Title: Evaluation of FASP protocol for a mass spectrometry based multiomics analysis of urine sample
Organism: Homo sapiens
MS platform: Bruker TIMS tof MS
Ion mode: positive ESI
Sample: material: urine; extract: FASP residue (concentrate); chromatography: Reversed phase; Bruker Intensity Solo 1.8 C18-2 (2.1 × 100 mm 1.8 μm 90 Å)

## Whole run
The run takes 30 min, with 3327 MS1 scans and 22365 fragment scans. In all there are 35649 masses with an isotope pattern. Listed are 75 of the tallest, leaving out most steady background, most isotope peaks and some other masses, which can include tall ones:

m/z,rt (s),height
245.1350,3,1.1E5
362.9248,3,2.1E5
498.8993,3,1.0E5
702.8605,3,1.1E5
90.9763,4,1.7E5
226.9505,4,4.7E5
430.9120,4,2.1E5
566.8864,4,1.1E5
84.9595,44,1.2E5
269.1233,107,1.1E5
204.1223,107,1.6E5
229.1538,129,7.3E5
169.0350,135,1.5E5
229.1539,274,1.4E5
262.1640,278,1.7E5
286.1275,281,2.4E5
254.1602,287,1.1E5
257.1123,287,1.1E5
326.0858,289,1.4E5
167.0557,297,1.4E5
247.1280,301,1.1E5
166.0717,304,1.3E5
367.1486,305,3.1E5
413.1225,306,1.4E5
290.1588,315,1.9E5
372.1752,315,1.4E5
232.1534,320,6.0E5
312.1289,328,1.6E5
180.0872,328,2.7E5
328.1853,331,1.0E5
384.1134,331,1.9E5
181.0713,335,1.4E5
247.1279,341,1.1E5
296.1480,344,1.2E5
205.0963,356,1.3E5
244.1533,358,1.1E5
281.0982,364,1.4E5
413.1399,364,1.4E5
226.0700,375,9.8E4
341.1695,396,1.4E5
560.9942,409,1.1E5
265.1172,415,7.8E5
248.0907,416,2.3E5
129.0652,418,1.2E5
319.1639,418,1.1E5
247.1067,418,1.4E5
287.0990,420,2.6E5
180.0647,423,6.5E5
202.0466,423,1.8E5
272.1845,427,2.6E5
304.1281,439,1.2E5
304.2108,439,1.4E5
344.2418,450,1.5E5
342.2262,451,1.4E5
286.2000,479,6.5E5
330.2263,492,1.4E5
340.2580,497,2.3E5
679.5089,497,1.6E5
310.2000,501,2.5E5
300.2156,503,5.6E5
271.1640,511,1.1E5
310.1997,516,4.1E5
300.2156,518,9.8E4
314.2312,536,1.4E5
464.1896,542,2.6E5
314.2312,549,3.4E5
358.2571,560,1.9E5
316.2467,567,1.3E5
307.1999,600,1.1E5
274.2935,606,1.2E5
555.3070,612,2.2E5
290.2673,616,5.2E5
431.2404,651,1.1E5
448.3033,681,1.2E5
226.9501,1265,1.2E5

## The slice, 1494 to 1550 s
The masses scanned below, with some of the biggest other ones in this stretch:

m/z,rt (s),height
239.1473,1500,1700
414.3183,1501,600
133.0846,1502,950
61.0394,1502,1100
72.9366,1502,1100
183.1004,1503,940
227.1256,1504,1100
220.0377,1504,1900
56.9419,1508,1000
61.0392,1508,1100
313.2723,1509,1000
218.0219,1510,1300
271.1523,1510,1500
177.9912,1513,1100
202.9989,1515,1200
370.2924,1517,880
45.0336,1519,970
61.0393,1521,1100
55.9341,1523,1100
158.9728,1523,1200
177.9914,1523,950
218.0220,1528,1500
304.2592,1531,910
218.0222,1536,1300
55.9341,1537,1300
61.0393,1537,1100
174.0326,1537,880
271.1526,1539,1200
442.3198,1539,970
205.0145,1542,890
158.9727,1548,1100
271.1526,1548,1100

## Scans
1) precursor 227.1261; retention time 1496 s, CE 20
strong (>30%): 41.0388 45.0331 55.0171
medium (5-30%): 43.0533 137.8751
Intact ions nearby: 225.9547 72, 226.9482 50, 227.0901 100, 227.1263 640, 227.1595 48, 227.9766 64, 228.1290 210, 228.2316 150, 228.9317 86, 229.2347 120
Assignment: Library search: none. Formula: undetermined. Low-mass fragments fit 55.0171 C3H3O+, 45.0331 C2H5O+, 41.0388 C3H5+.

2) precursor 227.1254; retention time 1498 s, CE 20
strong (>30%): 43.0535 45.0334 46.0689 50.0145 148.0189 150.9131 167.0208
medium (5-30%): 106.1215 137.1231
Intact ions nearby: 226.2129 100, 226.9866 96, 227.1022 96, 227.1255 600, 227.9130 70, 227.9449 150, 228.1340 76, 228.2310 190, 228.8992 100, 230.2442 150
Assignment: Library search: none. Formula: undetermined. Low-mass fragments fit 45.0334 C2H5O+, 43.0535 C3H7+.

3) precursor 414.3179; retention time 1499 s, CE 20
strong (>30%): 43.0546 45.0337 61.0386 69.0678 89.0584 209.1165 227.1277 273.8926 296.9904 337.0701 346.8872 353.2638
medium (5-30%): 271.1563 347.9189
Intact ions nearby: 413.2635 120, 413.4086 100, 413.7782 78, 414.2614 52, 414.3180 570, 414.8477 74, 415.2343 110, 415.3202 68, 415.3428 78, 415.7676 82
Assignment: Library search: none. Formula: undetermined. Low-mass fragments fit 45.0337 C2H5O+, 43.0546 C3H7+.

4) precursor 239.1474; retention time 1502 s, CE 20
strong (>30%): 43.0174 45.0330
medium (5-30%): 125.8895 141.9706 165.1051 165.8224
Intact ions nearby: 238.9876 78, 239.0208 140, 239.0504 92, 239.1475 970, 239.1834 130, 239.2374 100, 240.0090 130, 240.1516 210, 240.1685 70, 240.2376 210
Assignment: C10H23O6+; most likely C10H22O6 as [M+H]+. No structure assigned.
Structure candidates for C10H22O6 [M+H]+, most likely first:
  pentaethylene glycol, OCCOCCOCCOCCOCCO (11%)
  none of these (89%)
Fragment ions:
  43.0174: C2H3O+
  45.0330: C2H5O+ (C8H18O5 lost)

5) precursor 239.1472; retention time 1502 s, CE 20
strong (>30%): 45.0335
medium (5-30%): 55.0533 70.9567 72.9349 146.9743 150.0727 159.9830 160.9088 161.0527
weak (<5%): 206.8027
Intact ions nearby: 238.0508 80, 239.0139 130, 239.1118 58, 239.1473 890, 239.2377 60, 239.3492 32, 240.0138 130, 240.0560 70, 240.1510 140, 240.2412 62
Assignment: C10H23O6+; most likely C10H22O6 as [M+H]+. No structure assigned. This scan alone may not settle the call.
Structure candidates for C10H22O6 [M+H]+, most likely first:
  pentaethylene glycol, OCCOCCOCCOCCOCCO (27%)
  none of these (73%)
Fragment ions:
  45.0335: C2H5O+ (C8H18O5 lost)
  55.0533: C4H7+

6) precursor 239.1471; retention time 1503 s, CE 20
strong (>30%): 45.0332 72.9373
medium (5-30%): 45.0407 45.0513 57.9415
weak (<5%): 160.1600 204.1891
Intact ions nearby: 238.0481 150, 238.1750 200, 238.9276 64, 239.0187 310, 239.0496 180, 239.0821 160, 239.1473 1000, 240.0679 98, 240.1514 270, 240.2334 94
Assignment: C10H23O6+; most likely C10H22O6 as [M+H]+. No structure assigned. This scan alone may not settle the call.
Structure candidates for C10H22O6 [M+H]+, most likely first:
  pentaethylene glycol, OCCOCCOCCOCCOCCO (27%)
  none of these (73%)
Fragment ions:
  45.0332: C2H5O+ (C8H18O5 lost)

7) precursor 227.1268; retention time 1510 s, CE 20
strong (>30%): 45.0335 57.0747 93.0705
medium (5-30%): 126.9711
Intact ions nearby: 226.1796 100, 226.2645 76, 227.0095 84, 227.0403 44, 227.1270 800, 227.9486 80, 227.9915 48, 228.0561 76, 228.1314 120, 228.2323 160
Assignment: Ion formula probably C12H19O4+. This scan alone may not settle the call.

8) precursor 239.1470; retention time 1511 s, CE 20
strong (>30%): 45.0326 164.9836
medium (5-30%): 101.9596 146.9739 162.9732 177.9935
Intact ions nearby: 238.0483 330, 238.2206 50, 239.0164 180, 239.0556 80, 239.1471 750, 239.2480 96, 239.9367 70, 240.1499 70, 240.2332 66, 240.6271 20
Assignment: Composition C10H23O6+; not identified further. This scan alone may not settle the call. Some main peaks are unassigned, so the spectrum may be mixed.

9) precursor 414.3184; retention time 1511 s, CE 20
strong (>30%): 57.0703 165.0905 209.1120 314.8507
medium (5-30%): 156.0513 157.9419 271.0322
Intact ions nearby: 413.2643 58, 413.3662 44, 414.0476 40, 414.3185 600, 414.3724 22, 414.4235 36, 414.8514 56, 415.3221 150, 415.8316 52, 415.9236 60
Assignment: Ion formula probably C23H44NO5+. This scan alone may not settle the call. Some main peaks are unassigned, so the spectrum may be mixed.

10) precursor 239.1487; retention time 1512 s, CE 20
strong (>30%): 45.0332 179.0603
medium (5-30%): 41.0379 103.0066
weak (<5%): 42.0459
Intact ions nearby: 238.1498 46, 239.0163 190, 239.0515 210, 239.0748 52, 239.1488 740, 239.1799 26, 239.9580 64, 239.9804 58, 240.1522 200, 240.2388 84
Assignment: [M+H]+ of C10H22O6; best candidate, uncertain: pentaethylene glycol, OCCOCCOCCOCCOCCO. This scan alone may not settle the call.
Structure candidates for C10H22O6 [M+H]+, most likely first:
  pentaethylene glycol, OCCOCCOCCOCCOCCO (59%)
  none of these (41%)
Fragment ions:
  41.0379: C3H5+
  45.0332: C2H5O+ (C8H18O5 lost)

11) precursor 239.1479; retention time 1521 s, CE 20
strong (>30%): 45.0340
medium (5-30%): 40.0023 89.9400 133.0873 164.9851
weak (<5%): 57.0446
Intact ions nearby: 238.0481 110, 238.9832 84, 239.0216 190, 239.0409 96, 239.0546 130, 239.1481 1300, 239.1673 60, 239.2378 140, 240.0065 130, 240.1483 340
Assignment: [M+H]+ of C10H22O6, probably pentaethylene glycol, OCCOCCOCCOCCOCCO. This scan alone may not settle the call.
Structure candidates for C10H22O6 [M+H]+, most likely first:
  pentaethylene glycol, OCCOCCOCCOCCOCCO (76%)
  none of these (24%)
Fragment ions:
  45.0340: C2H5O+ (C8H18O5 lost)

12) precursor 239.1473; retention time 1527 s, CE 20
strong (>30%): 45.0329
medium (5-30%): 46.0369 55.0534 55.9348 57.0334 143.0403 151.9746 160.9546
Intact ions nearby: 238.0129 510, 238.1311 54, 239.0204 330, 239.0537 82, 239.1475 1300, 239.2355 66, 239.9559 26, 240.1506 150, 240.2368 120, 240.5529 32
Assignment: C10H23O6+; most likely C10H22O6 as [M+H]+. No structure assigned. This scan alone may not settle the call.
Structure candidates for C10H22O6 [M+H]+, most likely first:
  pentaethylene glycol, OCCOCCOCCOCCOCCO (26%)
  none of these (74%)
Fragment ions:
  45.0329: C2H5O+ (C8H18O5 lost)
  55.0534: C4H7+
  57.0334: C3H5O+

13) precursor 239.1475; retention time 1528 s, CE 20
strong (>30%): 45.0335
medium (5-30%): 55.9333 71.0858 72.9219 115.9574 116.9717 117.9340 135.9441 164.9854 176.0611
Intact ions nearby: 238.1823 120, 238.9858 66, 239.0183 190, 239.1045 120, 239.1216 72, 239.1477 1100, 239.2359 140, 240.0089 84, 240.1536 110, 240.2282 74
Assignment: C10H23O6+; most likely C10H22O6 as [M+H]+. No structure assigned. This scan alone may not settle the call.
Structure candidates for C10H22O6 [M+H]+, most likely first:
  pentaethylene glycol, OCCOCCOCCOCCOCCO (26%)
  none of these (74%)
Fragment ions:
  45.0335: C2H5O+ (C8H18O5 lost)
  71.0858: C5H11+ (C5H12O6 lost)

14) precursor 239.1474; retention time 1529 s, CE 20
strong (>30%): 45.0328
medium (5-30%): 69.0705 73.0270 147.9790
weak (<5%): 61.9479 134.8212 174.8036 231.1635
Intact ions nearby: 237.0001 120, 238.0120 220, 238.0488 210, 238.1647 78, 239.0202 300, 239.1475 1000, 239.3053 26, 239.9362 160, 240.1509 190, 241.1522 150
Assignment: C10H23O6+; most likely C10H22O6 as [M+H]+. No structure assigned. This scan alone may not settle the call.
Structure candidates for C10H22O6 [M+H]+, most likely first:
  pentaethylene glycol, OCCOCCOCCOCCOCCO (26%)
  none of these (74%)
Fragment ions:
  45.0328: C2H5O+ (C8H18O5 lost)
  69.0705: C5H9+

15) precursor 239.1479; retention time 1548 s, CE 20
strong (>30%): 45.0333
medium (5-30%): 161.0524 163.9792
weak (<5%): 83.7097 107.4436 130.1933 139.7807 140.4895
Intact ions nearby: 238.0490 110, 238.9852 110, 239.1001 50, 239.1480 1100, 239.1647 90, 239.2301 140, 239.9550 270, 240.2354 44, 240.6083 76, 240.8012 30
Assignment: C10H23O6+; most likely C10H22O6 as [M+H]+. No structure assigned. This scan alone may not settle the call.
Structure candidates for C10H22O6 [M+H]+, most likely first:
  pentaethylene glycol, OCCOCCOCCOCCOCCO (27%)
  none of these (73%)
Fragment ions:
  45.0333: C2H5O+ (C8H18O5 lost)

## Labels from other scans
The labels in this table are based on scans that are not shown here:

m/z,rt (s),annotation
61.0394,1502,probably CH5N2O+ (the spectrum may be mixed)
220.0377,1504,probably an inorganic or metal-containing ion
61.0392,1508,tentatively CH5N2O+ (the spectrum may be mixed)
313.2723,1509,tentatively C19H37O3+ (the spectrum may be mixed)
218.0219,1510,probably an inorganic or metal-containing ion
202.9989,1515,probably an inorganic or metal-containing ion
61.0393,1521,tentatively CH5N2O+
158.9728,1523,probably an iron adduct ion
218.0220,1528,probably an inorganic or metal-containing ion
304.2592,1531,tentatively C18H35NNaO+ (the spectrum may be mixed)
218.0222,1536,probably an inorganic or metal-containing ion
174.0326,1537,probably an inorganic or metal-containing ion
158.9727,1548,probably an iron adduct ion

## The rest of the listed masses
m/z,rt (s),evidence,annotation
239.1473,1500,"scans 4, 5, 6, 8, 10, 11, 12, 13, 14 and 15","likely pentaethylene glycol, C10H22O6 [M+H]+, usually a lab contaminant"
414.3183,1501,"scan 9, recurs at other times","tentatively C23H44NO5+ (the spectrum may be mixed) (perhaps background, or a peak's tail)"
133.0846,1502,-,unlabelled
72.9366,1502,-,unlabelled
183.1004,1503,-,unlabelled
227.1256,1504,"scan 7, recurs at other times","tentatively C12H19O4+ (perhaps background, or a peak's tail)"
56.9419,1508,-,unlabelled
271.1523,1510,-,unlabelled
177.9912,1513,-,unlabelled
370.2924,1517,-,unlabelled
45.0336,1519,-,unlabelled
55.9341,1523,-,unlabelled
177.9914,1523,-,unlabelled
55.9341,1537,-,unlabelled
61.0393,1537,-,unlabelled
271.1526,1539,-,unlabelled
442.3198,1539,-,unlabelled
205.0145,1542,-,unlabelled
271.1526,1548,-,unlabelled